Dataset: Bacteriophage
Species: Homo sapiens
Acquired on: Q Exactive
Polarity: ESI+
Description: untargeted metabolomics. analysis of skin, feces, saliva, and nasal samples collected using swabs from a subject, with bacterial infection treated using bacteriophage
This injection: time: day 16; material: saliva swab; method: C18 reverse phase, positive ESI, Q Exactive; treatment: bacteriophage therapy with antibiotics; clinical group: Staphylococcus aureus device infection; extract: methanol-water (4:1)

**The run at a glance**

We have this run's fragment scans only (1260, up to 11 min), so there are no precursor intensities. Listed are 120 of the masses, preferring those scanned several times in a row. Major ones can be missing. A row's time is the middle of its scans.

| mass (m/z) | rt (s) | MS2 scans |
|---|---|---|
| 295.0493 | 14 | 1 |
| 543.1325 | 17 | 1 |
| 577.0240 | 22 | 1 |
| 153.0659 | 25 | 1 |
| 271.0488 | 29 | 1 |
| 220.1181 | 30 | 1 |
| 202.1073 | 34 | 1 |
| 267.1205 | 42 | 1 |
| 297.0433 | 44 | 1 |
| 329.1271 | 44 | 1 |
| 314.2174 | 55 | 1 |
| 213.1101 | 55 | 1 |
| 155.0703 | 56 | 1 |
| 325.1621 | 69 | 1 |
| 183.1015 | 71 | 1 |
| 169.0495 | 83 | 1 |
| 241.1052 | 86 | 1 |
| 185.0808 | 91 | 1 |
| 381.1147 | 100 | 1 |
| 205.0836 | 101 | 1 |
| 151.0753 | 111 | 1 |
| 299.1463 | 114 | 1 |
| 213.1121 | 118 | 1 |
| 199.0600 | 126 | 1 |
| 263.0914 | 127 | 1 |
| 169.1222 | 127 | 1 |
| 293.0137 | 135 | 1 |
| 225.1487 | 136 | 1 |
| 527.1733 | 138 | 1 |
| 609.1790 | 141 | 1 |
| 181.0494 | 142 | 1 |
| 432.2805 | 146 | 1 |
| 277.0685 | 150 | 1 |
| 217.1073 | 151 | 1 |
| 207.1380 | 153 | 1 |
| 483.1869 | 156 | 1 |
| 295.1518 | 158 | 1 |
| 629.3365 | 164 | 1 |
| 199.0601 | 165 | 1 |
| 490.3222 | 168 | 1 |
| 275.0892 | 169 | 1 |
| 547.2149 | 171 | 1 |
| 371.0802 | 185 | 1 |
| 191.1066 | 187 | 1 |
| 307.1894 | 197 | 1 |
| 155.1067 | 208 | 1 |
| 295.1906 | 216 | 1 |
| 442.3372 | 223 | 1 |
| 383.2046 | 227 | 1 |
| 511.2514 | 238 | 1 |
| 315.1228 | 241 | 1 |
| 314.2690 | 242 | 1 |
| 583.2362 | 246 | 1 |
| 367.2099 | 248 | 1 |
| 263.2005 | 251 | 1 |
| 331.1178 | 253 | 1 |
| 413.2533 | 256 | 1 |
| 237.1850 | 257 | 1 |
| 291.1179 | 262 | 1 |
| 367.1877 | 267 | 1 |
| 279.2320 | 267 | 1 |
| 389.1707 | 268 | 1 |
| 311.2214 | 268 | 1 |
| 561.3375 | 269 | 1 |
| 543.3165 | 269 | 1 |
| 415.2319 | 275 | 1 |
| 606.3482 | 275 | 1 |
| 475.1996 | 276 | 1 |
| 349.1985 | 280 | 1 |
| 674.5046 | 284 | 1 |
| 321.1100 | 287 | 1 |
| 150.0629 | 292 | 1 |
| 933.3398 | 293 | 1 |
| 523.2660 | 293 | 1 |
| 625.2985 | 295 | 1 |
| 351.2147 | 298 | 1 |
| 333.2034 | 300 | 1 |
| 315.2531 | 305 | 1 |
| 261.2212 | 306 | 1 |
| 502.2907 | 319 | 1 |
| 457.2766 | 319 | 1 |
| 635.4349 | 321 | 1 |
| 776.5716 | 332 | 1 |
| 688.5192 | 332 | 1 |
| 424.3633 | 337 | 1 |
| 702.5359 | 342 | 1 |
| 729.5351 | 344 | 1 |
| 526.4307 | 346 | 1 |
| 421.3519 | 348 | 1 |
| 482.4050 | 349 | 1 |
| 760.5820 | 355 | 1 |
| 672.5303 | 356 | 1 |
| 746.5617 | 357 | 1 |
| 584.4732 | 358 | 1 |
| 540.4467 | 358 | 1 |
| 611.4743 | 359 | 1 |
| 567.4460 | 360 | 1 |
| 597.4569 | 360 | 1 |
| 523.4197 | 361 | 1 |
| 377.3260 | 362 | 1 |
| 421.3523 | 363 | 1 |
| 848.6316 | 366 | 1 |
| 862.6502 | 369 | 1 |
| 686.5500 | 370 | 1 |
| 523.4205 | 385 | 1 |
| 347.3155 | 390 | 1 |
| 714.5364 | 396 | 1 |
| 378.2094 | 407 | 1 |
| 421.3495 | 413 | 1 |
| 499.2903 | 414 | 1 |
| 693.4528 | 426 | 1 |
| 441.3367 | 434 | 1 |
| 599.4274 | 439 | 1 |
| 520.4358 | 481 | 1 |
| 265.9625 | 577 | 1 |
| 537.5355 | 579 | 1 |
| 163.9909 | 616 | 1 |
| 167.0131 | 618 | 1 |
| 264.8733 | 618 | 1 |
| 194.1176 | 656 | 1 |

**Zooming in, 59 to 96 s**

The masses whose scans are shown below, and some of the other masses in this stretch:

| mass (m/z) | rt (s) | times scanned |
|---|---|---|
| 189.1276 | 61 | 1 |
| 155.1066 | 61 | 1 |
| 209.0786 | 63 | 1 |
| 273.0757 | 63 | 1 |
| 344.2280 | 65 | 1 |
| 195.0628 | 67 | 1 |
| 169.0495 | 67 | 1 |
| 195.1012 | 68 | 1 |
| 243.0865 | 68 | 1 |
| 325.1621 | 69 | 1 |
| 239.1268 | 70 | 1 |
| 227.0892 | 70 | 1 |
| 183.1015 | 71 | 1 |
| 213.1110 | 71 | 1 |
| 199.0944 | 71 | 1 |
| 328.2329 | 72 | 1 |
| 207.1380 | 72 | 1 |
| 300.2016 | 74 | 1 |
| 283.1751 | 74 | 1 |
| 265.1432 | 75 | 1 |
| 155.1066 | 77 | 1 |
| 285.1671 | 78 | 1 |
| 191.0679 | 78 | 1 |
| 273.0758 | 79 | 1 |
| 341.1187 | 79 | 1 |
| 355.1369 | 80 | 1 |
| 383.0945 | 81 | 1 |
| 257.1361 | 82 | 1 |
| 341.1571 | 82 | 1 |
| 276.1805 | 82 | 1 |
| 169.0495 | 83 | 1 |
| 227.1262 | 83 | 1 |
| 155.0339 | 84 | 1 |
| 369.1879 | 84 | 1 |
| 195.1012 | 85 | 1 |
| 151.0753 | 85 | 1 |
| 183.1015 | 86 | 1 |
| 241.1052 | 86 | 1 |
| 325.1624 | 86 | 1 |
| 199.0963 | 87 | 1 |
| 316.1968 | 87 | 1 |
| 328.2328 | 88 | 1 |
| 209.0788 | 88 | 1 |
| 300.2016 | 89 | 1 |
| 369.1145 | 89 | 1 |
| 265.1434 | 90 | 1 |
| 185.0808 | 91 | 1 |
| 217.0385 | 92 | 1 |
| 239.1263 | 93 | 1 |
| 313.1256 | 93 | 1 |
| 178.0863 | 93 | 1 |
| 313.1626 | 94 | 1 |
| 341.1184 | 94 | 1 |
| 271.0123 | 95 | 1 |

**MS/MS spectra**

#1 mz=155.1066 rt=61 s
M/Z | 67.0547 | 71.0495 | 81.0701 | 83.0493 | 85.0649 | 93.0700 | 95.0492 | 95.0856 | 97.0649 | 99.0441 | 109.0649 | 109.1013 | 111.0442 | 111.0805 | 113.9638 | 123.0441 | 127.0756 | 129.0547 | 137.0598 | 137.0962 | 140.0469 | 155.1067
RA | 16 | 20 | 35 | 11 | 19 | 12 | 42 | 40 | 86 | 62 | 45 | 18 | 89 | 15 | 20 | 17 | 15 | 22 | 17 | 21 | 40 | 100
Likely formula C9H14O2 ([M+H]+, ion C9H15O2+).
Peak formulas, by exact mass: 155.1067 C9H15O2+ (precursor) | 137.0962 C9H13O+ (H2O lost) | 127.0756 C7H11O2+ (C2H4 lost) | 111.0805 C7H11O+ (C2H4O lost) | 111.0442 C6H7O2+ (C3H8 lost) | 109.1013 C8H13+ (CH2O2 lost) | 109.0649 C7H9O+ (C2H6O lost) | 99.0441 C5H7O2+ (C4H8 lost) | 97.0649 C6H9O+ (C3H6O lost) | 95.0856 C7H11+ (C2H4O2 lost) | 95.0492 C6H7O+ (C3H8O lost) | 93.0700 C7H9+ (C2H6O2 lost) | 85.0649 C5H9O+ (C4H6O lost) | 83.0493 C5H7O+ (C4H8O lost) | 81.0701 C6H9+ (C3H6O2 lost) | 71.0495 C4H7O+ (C5H8O lost) | 67.0547 C5H7+ (C4H8O2 lost)

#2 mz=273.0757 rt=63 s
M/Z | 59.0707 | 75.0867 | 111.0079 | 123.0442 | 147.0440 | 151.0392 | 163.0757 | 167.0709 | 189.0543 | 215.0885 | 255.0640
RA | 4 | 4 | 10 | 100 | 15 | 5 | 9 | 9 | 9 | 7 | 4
Ion formula C15H13O5+; adduct and structure open.
Peak formulas, by exact mass: 189.0543 C11H9O3+ (C4H4O2 lost) | 151.0392 C8H7O3+ (C7H6O2 lost) | 147.0440 C9H7O2+ (C6H6O3 lost) | 123.0442 C7H7O2+ (C8H6O3 lost) | 111.0079 C5H3O3+ (C10H10O2 lost)

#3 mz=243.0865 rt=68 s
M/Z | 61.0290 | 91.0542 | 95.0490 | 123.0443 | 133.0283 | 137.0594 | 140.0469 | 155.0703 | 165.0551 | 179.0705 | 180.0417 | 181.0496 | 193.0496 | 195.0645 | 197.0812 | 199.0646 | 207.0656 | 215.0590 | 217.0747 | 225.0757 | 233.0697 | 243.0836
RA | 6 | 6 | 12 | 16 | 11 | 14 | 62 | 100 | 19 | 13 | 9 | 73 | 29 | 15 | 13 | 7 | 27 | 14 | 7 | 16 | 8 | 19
Likely formula C11H14O6 ([M+H]+, ion C11H15O6+). Likely class: Organooxygen compounds.
Ranked candidates for C11H14O6 [M+H]+: 2,3-dihydroxy-1-(4-hydroxy-3,5-dimethoxyphenyl)propan-1-one, COc1cc(C(=O)C(O)CO)cc(OC)c1O, p=48% | methyl 2-hydroxy-2-(4-hydroxy-3,5-dimethoxyphenyl)acetate, COC(=O)C(O)c1cc(OC)c(O)c(OC)c1, p=4% | something else, p=48%
Peak formulas, by exact mass: 225.0757 C11H13O5+ (H2O lost) | 207.0656 C11H11O4+ (2 H2O lost) | 197.0812 C10H13O4+ (CH2O2 lost) | 195.0645 C10H11O4+ (CH4O2 lost) | 193.0496 C10H9O4+ | 181.0496 C9H9O4+ (C2H6O2 lost) | 179.0705 C10H11O3+ (CH2O2 + H2O lost) | 165.0551 C9H9O3+ (C2H6O3 lost) | 155.0703 C8H11O3+ (C3H4O3 lost) | 140.0469 C7H8O3+• | 137.0594 C8H9O2+ (C3H6O4 lost) | 133.0283 C8H5O2+ | 123.0443 C7H7O2+ (C4H8O4 lost) | 95.0490 C6H7O+ (C5H8O5 lost) | 91.0542 C7H7+ (C4H8O6 lost) | 61.0290 C2H5O2+ (C9H10O4 lost)

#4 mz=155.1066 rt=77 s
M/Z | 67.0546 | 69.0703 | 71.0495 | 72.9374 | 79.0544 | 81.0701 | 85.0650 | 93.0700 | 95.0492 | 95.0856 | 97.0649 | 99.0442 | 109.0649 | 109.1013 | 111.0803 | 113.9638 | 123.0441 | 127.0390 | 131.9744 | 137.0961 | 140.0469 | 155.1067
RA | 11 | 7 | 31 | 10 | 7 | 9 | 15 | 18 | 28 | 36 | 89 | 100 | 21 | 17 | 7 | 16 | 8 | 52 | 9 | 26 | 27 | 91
Likely formula C9H14O2 ([M+H]+, ion C9H15O2+).
Peak formulas, by exact mass: 155.1067 C9H15O2+ (precursor) | 137.0961 C9H13O+ (H2O lost) | 111.0803 C7H11O+ (C2H4O lost) | 109.1013 C8H13+ (CH2O2 lost) | 109.0649 C7H9O+ (C2H6O lost) | 99.0442 C5H7O2+ (C4H8 lost) | 97.0649 C6H9O+ (C3H6O lost) | 95.0856 C7H11+ (C2H4O2 lost) | 95.0492 C6H7O+ (C3H8O lost) | 93.0700 C7H9+ (C2H6O2 lost) | 85.0650 C5H9O+ (C4H6O lost) | 81.0701 C6H9+ (C3H6O2 lost) | 79.0544 C6H7+ (C3H8O2 lost) | 71.0495 C4H7O+ (C5H8O lost) | 69.0703 C5H9+ (C4H6O2 lost) | 67.0546 C5H7+ (C4H8O2 lost)

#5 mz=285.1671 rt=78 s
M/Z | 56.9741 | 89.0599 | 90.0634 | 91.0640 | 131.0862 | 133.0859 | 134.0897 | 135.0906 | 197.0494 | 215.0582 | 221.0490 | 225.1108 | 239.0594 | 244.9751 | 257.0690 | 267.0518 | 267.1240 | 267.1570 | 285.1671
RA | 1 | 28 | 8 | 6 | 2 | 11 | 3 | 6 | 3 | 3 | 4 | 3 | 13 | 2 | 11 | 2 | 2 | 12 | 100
Ion formula probably C13H26NaO5+.
Peak formulas, by exact mass: 285.1671 C13H26NaO5+ (precursor) | 267.1570 C13H24NaO4+ (H2O lost) | 225.1108 C10H18NaO4+ (C3H8O lost) | 133.0859 C6H13O3+ (C7H13NaO2 lost) | 131.0862 C10H11+ | 89.0599 C4H9O2+ (C9H17NaO3 lost)

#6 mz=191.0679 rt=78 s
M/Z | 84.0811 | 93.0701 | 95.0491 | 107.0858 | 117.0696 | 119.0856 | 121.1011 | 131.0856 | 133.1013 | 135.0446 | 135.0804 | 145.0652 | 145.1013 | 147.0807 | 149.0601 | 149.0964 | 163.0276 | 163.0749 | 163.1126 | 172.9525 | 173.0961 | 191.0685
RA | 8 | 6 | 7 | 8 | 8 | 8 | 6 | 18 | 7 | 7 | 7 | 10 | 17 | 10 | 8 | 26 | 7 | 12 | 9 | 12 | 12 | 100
Low-mass fragments fit 135.0804 C9H11O+, 119.0856 C9H11+, 107.0858 C8H11+, 95.0491 C6H7O+, 93.0701 C7H9+, 84.0811 C5H10N+. Possible markers: 84.0811 (lysine or pipecolate immonium). No confident formula. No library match.

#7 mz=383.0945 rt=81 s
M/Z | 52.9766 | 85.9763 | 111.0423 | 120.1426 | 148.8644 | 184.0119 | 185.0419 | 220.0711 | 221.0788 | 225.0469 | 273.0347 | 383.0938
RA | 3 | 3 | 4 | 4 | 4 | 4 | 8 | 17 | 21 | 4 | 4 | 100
Ion formula probably C15H20NaO10+. This scan alone may not settle the call.
Peak formulas, by exact mass: 383.0938 C15H20NaO10+ (precursor) | 221.0788 C10H14NaO4+ (C5H6O6 lost) | 220.0711 C10H13NaO4+• | 185.0419 C6H10NaO5+ (C9H10O5 lost) | 111.0423 C4H8NaO2+

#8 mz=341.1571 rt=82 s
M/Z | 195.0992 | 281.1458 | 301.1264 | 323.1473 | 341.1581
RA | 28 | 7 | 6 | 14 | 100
Ion formula C15H26NaO7+; adduct and structure open.
Peak formulas, by exact mass: 341.1581 C15H26NaO7+ (precursor) | 323.1473 C15H24NaO6+ (H2O lost) | 301.1264 C12H22NaO7+ (C3H4 lost) | 195.0992 C9H16NaO3+ (C6H10O4 lost)

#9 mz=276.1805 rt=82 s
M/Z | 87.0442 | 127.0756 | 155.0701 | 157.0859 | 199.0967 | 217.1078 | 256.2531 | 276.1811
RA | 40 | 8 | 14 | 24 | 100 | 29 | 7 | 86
Ion formula C13H26NO5+; adduct and structure open.
Peak formulas, by exact mass: 276.1811 C13H26NO5+ (precursor) | 217.1078 C10H17O5+ (C3H9N lost) | 199.0967 C10H15O4+ | 157.0859 C8H13O3+ (C5H13NO2 lost) | 127.0756 C7H11O2+ (C6H15NO3 lost) | 87.0442 C4H7O2+ (C9H19NO3 lost)

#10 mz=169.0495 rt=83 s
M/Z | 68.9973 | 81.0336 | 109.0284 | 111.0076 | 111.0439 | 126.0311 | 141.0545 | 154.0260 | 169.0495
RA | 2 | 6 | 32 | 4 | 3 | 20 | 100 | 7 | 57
Likely formula C8H8O4 ([M+H]+, ion C8H9O4+).
Peak formulas, by exact mass: 169.0495 C8H9O4+ (precursor) | 141.0545 C7H9O3+ (CO lost) | 126.0311 C6H6O3+• | 109.0284 C6H5O2+ (C2H4O2 lost) | 81.0336 C5H5O+ (C3H4O3 lost)

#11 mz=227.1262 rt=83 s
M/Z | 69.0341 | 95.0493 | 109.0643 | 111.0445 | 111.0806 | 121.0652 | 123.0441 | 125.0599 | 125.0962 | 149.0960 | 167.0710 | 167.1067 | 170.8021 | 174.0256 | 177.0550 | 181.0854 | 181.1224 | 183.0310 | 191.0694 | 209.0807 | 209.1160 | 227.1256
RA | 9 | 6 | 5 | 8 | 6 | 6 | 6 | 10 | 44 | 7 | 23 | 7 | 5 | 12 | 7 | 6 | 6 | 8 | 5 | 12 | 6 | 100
Precursor loses H2O to 209.1160, C2H6O to 181.0854. Low-mass fragments fit 167.0710 C9H11O3+, 149.0960 C10H13O+, 125.0962 C8H13O+, 125.0599 C7H9O2+, 123.0441 C7H7O2+, 121.0652 C8H9O+, 111.0806 C7H11O+, 95.0493 C6H7O+. No confident formula. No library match.

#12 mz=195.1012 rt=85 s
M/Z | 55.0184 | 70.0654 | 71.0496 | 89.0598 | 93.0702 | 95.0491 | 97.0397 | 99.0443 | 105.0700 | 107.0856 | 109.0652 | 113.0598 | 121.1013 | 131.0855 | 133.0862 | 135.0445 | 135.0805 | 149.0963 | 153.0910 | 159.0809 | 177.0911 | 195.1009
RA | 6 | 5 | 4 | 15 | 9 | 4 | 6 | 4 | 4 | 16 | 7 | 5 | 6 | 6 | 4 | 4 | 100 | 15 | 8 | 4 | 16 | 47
Ion formula C11H15O3+; adduct and structure open.
Peak formulas, by exact mass: 195.1009 C11H15O3+ (precursor) | 177.0911 C11H13O2+ (H2O lost) | 153.0910 C9H13O2+ (C2H2O lost) | 149.0963 C10H13O+ (CH2O2 lost) | 135.0805 C9H11O+ (C2H4O2 lost) | 131.0855 C10H11+ (CH2O2 + H2O lost) | 121.1013 C9H13+ (C2H2O3 lost) | 113.0598 C6H9O2+ (C5H6O lost) | 109.0652 C7H9O+ (C4H6O2 lost) | 107.0856 C8H11+ (C3H4O3 lost) | 95.0491 C6H7O+ (C5H8O2 lost) | 93.0702 C7H9+ (C4H6O3 lost) | 71.0496 C4H7O+ (C7H8O2 lost) | 55.0184 C3H3O+ (C8H12O2 lost)

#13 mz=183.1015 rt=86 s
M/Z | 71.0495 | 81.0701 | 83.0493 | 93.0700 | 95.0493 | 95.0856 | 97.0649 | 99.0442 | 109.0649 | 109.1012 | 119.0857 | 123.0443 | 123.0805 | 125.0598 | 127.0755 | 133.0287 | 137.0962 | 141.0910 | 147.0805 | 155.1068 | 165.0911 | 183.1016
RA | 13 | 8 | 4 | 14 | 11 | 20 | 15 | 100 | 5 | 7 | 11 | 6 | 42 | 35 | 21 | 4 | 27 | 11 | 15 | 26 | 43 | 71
Ion formula C10H15O3+; adduct and structure open.
Peak formulas, by exact mass: 183.1016 C10H15O3+ (precursor) | 165.0911 C10H13O2+ (H2O lost) | 155.1068 C9H15O2+ (CO lost) | 147.0805 C10H11O+ (2 H2O lost) | 141.0910 C8H13O2+ (C2H2O lost) | 137.0962 C9H13O+ (CH2O2 lost) | 127.0755 C7H11O2+ (C3H4O lost) | 125.0598 C7H9O2+ (C3H6O lost) | 123.0805 C8H11O+ (C2H4O2 lost) | 123.0443 C7H7O2+ (C3H8O lost) | 119.0857 C9H11+ (CH2O2 + H2O lost) | 109.1012 C8H13+ (C2H2O3 lost) | 109.0649 C7H9O+ (C3H6O2 lost) | 99.0442 C5H7O2+ (C5H8O lost) | 97.0649 C6H9O+ (C4H6O2 lost) | 95.0856 C7H11+ (C3H4O3 lost) | 95.0493 C6H7O+ (C4H8O2 lost) | 93.0700 C7H9+ (C3H6O3 lost) | 81.0701 C6H9+ (C4H6O3 lost) | 71.0495 C4H7O+ (C6H8O2 lost)

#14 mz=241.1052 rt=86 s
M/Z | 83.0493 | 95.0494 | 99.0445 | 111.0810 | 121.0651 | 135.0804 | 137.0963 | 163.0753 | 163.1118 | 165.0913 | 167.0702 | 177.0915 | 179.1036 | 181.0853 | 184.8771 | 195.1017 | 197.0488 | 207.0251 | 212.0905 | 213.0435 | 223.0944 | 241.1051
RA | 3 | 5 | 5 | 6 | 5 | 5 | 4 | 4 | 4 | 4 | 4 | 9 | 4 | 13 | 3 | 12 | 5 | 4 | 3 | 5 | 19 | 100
Ion formula probably C10H18NaO5+. This scan alone may not settle the call.
Peak formulas, by exact mass: 241.1051 C10H18NaO5+ (precursor) | 223.0944 C10H16NaO4+ (H2O lost) | 181.0853 C10H13O3+ | 179.1036 C9H16NaO2+ (CH2O3 lost) | 167.0702 C9H11O3+ | 165.0913 C10H13O2+ | 163.0753 C10H11O2+ | 137.0963 C9H13O+ | 135.0804 C9H11O+ | 121.0651 C8H9O+ | 111.0810 C7H11O+ (C3H7NaO4 lost) | 99.0445 C5H7O2+ (C5H11NaO3 lost) | 95.0494 C6H7O+ | 83.0493 C5H7O+ (C5H11NaO4 lost)

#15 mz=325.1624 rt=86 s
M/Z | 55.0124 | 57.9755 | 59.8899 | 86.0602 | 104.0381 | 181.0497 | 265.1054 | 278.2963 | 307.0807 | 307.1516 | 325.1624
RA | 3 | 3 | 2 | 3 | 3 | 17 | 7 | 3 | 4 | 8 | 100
Ion formula probably C15H26NaO6+. This scan alone may not settle the call.

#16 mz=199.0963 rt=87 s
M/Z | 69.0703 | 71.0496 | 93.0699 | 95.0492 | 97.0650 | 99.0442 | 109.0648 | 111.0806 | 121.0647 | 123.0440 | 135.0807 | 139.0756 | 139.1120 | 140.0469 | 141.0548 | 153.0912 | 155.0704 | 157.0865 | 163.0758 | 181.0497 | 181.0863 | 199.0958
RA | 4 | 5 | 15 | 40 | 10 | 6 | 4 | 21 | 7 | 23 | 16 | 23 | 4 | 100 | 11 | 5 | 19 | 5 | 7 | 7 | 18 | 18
Likely formula C10H14O4 ([M+H]+, ion C10H15O4+). This scan alone may not settle the call.
Peak formulas, by exact mass: 199.0958 C10H15O4+ (precursor) | 181.0863 C10H13O3+ (H2O lost) | 163.0758 C10H11O2+ (2 H2O lost) | 157.0865 C8H13O3+ (C2H2O lost) | 155.0704 C8H11O3+ (C2H4O lost) | 153.0912 C9H13O2+ (CH2O2 lost) | 141.0548 C7H9O3+ (C3H6O lost) | 140.0469 C7H8O3+• | 139.0756 C8H11O2+ (C2H4O2 lost) | 135.0807 C9H11O+ (CH2O2 + H2O lost) | 123.0440 C7H7O2+ (C3H8O2 lost) | 121.0647 C8H9O+ (C2H6O3 lost) | 111.0806 C7H11O+ (C3H4O3 lost) | 109.0648 C7H9O+ (C3H6O3 lost) | 99.0442 C5H7O2+ (C5H8O2 lost) | 97.0650 C6H9O+ (C4H6O3 lost) | 95.0492 C6H7O+ (C4H8O3 lost) | 93.0699 C7H9+ (C3H6O4 lost) | 71.0496 C4H7O+ (C6H8O3 lost)

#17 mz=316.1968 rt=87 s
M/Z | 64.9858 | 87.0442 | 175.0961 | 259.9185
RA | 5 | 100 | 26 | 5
Ion formula probably C12H30NO8+. This ion alone may not settle the call.
Peak formulas, by exact mass: 87.0442 C4H7O2+

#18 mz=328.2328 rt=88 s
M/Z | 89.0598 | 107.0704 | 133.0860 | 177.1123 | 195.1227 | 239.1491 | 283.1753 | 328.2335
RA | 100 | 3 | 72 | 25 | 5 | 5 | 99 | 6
Tentatively CCOCCOCCOCCOCCOCCOCCO (C14H30O7, [M+NH4]+). Likely class: Organooxygen compounds.
Ranked candidates for C14H30O7 [M+NH4]+: CCOCCOCCOCCOCCOCCOCCO, p=63% | something else, p=37%
Peak formulas, by exact mass: 328.2335 C14H34NO7+ (precursor) | 283.1753 C12H27O7+ (C2H7N lost) | 239.1491 C10H23O6+ (C4H11NO lost) | 195.1227 C8H19O5+ (C6H15NO2 lost) | 177.1123 C8H17O4+ | 133.0860 C6H13O3+ | 89.0598 C4H9O2+

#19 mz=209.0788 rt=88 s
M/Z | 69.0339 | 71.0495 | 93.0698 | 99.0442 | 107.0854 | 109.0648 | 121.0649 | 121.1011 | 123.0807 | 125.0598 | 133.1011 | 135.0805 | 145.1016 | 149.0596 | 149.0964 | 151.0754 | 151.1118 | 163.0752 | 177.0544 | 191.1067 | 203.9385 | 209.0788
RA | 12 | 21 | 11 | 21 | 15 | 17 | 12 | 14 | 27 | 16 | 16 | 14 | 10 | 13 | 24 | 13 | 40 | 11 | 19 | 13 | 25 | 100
Ion formula probably C9H14NaO4+.
Peak formulas, by exact mass: 209.0788 C9H14NaO4+ (precursor) | 151.0754 C9H11O2+ | 149.0596 C9H9O2+ | 135.0805 C9H11O+ | 125.0598 C7H9O2+ (C2H5NaO2 lost) | 123.0807 C8H11O+ (CH3NaO3 lost) | 121.0649 C8H9O+ | 109.0648 C7H9O+ (C2H5NaO3 lost) | 107.0854 C8H11+ (CH3NaO4 lost) | 99.0442 C5H7O2+ (C4H7NaO2 lost) | 93.0698 C7H9+ (C2H5NaO4 lost) | 71.0495 C4H7O+ (C5H7NaO3 lost) | 69.0339 C4H5O+ (C5H9NaO3 lost)

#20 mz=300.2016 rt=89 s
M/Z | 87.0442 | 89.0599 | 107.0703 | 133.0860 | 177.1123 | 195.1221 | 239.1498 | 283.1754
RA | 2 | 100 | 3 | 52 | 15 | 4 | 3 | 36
[M+NH4]+ of C12H26O7: Hexaethylene glycol, OCCOCCOCCOCCOCCOCCO. Likely class: Organooxygen compounds.
Ranked candidates for C12H26O7 [M+NH4]+: Hexaethylene glycol, OCCOCCOCCOCCOCCOCCO, p=95% | something else, p=5%
Peak formulas, by exact mass: 283.1754 C12H27O7+ (NH3 lost) | 133.0860 C6H13O3+ (piece *CCOCCOCCO) | 89.0599 C4H9O2+ (piece *CCOCCO)

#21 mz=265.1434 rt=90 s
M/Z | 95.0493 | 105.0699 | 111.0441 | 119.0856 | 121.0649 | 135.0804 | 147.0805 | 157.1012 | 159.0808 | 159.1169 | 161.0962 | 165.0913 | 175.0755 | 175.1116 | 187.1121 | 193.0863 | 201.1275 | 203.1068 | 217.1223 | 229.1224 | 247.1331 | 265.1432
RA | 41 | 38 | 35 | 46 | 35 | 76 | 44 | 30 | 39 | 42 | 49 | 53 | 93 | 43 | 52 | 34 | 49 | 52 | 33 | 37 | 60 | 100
Ion formula C15H21O4+; adduct and structure open.
Peak formulas, by exact mass: 265.1432 C15H21O4+ (precursor) | 247.1331 C15H19O3+ (H2O lost) | 229.1224 C15H17O2+ (2 H2O lost) | 217.1223 C14H17O2+ (CH4O2 lost) | 203.1068 C13H15O2+ (C2H6O2 lost) | 201.1275 C14H17O+ (CH2O2 + H2O lost) | 193.0863 C11H13O3+ (C4H8O lost) | 187.1121 C13H15O+ (C2H6O3 lost) | 175.1116 C12H15O+ (C3H6O3 lost) | 175.0755 C11H11O2+ (C4H10O2 lost) | 165.0913 C10H13O2+ (C5H8O2 lost) | 161.0962 C11H13O+ (C4H8O3 lost) | 159.1169 C12H15+ (C3H6O4 lost) | 159.0808 C11H11O+ (C4H10O3 lost) | 157.1012 C12H13+ (C3H8O4 lost) | 147.0805 C10H11O+ (C5H10O3 lost) | 135.0804 C9H11O+ (C6H10O3 lost) | 121.0649 C8H9O+ (C7H12O3 lost) | 119.0856 C9H11+ (C6H10O4 lost) | 111.0441 C6H7O2+ (C9H14O2 lost) | 105.0699 C8H9+ (C7H12O4 lost) | 95.0493 C6H7O+ (C9H14O3 lost)

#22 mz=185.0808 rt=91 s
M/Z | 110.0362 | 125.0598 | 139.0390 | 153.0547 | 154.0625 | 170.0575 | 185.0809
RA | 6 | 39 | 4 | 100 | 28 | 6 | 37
Putatively 3,4,5-Trimethoxyphenol (C9H12O4, [M+H]+): COc1cc(O)cc(OC)c1OC.
Peak formulas, by exact mass: 185.0809 C9H13O4+ (precursor) | 154.0625 C8H10O3+• | 153.0547 C8H9O3+ (CH4O lost) | 139.0390 C7H7O3+ (C2H6O lost) | 125.0598 C7H9O2+ (C2H4O2 lost)

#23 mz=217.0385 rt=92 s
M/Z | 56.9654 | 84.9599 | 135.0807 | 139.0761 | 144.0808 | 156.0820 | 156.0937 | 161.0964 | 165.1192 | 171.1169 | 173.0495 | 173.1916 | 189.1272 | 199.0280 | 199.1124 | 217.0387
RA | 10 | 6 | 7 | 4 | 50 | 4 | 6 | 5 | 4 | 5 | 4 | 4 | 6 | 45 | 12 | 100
Precursor loses H2O to 199.0280. No confident formula. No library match.

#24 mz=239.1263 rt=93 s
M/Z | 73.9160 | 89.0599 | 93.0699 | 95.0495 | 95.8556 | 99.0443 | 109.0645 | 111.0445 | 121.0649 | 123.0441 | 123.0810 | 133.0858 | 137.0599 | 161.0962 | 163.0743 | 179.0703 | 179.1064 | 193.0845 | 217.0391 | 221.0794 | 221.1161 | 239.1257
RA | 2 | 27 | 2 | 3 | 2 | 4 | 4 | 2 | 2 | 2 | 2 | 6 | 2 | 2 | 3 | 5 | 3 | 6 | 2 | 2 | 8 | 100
Ion formula probably C11H20NaO4+.
Peak formulas, by exact mass: 239.1257 C11H20NaO4+ (precursor) | 193.0845 C9H14NaO3+ (C2H6O lost) | 179.1064 C11H15O2+ | 161.0962 C11H13O+ | 137.0599 C8H9O2+ | 133.0858 C6H13O3+ (C5H7NaO lost) | 123.0810 C8H11O+ | 123.0441 C7H7O2+ | 121.0649 C8H9O+ | 111.0445 C6H7O2+ | 109.0645 C7H9O+ | 99.0443 C5H7O2+ (C6H13NaO2 lost) | 95.0495 C6H7O+ | 93.0699 C7H9+ | 89.0599 C4H9O2+ (C7H11NaO2 lost)

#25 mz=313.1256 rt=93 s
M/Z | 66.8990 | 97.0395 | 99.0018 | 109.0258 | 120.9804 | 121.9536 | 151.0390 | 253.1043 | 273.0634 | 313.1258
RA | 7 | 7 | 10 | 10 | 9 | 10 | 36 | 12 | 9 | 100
Ion formula probably C13H22NaO7+.
Peak formulas, by exact mass: 313.1258 C13H22NaO7+ (precursor) | 253.1043 C11H18NaO5+ (C2H4O2 lost) | 151.0390 C8H7O3+ | 109.0258 C4H6NaO2+

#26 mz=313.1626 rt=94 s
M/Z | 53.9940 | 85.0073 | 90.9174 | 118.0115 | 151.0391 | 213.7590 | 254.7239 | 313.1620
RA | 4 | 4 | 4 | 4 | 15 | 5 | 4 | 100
Ion formula probably C14H26NaO6+. This scan alone may not settle the call.

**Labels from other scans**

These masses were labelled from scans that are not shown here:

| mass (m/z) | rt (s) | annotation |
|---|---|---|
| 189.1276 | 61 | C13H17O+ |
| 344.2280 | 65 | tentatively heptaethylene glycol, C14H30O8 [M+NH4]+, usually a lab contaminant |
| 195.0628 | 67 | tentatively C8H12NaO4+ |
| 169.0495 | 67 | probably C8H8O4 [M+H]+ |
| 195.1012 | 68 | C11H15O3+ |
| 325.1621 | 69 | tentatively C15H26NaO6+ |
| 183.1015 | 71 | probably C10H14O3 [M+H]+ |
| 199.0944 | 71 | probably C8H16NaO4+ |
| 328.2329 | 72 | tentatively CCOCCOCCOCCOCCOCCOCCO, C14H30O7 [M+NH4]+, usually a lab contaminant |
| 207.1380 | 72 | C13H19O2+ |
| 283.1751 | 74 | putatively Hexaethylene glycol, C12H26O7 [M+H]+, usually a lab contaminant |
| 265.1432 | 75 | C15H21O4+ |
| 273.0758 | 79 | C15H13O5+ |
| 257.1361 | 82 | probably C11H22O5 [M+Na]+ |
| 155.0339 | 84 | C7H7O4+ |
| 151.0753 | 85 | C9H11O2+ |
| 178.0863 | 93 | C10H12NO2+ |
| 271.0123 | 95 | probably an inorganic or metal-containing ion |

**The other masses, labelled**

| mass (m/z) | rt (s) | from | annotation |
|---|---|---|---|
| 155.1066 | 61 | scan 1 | probably C9H14O2 [M+H]+ |
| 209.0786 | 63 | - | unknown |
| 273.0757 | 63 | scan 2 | C15H13O5+ |
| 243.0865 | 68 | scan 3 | probably C11H14O6 [M+H]+ |
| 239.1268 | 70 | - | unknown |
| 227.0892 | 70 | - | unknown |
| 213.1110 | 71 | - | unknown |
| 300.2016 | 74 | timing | probably [M+NH4]+ of the molecule that gives 283.1751 (putatively Hexaethylene glycol), usually a lab contaminant |
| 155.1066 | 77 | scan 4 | probably C9H14O2 [M+H]+ |
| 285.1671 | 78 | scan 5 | tentatively C13H26NaO5+ |
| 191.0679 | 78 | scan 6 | unknown |
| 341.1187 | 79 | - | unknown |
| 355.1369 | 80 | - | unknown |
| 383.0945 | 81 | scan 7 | tentatively C15H20NaO10+ |
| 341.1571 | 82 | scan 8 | C15H26NaO7+ |
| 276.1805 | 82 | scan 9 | C13H26NO5+ |
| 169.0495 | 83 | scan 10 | probably C8H8O4 [M+H]+ |
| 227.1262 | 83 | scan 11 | unknown |
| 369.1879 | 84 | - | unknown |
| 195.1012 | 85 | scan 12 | C11H15O3+ |
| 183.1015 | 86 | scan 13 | C10H15O3+ |
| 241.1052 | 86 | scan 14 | tentatively C10H18NaO5+ |
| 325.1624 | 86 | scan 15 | tentatively C15H26NaO6+ |
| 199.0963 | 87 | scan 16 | probably C10H14O4 [M+H]+ |
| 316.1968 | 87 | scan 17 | tentatively C12H30NO8+ |
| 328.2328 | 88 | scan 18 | tentatively CCOCCOCCOCCOCCOCCOCCO, C14H30O7 [M+NH4]+, usually a lab contaminant |
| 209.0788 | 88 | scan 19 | tentatively C9H14NaO4+ |
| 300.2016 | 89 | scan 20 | Hexaethylene glycol, C12H26O7 [M+NH4]+, usually a lab contaminant |
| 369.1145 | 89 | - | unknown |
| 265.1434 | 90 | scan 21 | C15H21O4+ |
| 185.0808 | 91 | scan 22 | putatively 3,4,5-Trimethoxyphenol, C9H12O4 [M+H]+ |
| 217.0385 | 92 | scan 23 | unknown |
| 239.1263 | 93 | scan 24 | tentatively C11H20NaO4+ |
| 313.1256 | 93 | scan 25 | tentatively C13H22NaO7+ |
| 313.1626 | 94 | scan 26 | tentatively C14H26NaO6+ |
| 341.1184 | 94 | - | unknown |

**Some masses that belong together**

- At 74 s, 2 masses probably come from one molecule, putatively Hexaethylene glycol (C12H26O7), usually a lab contaminant: 283.1751 [M+H]+ and 300.2016 [M+NH4]+.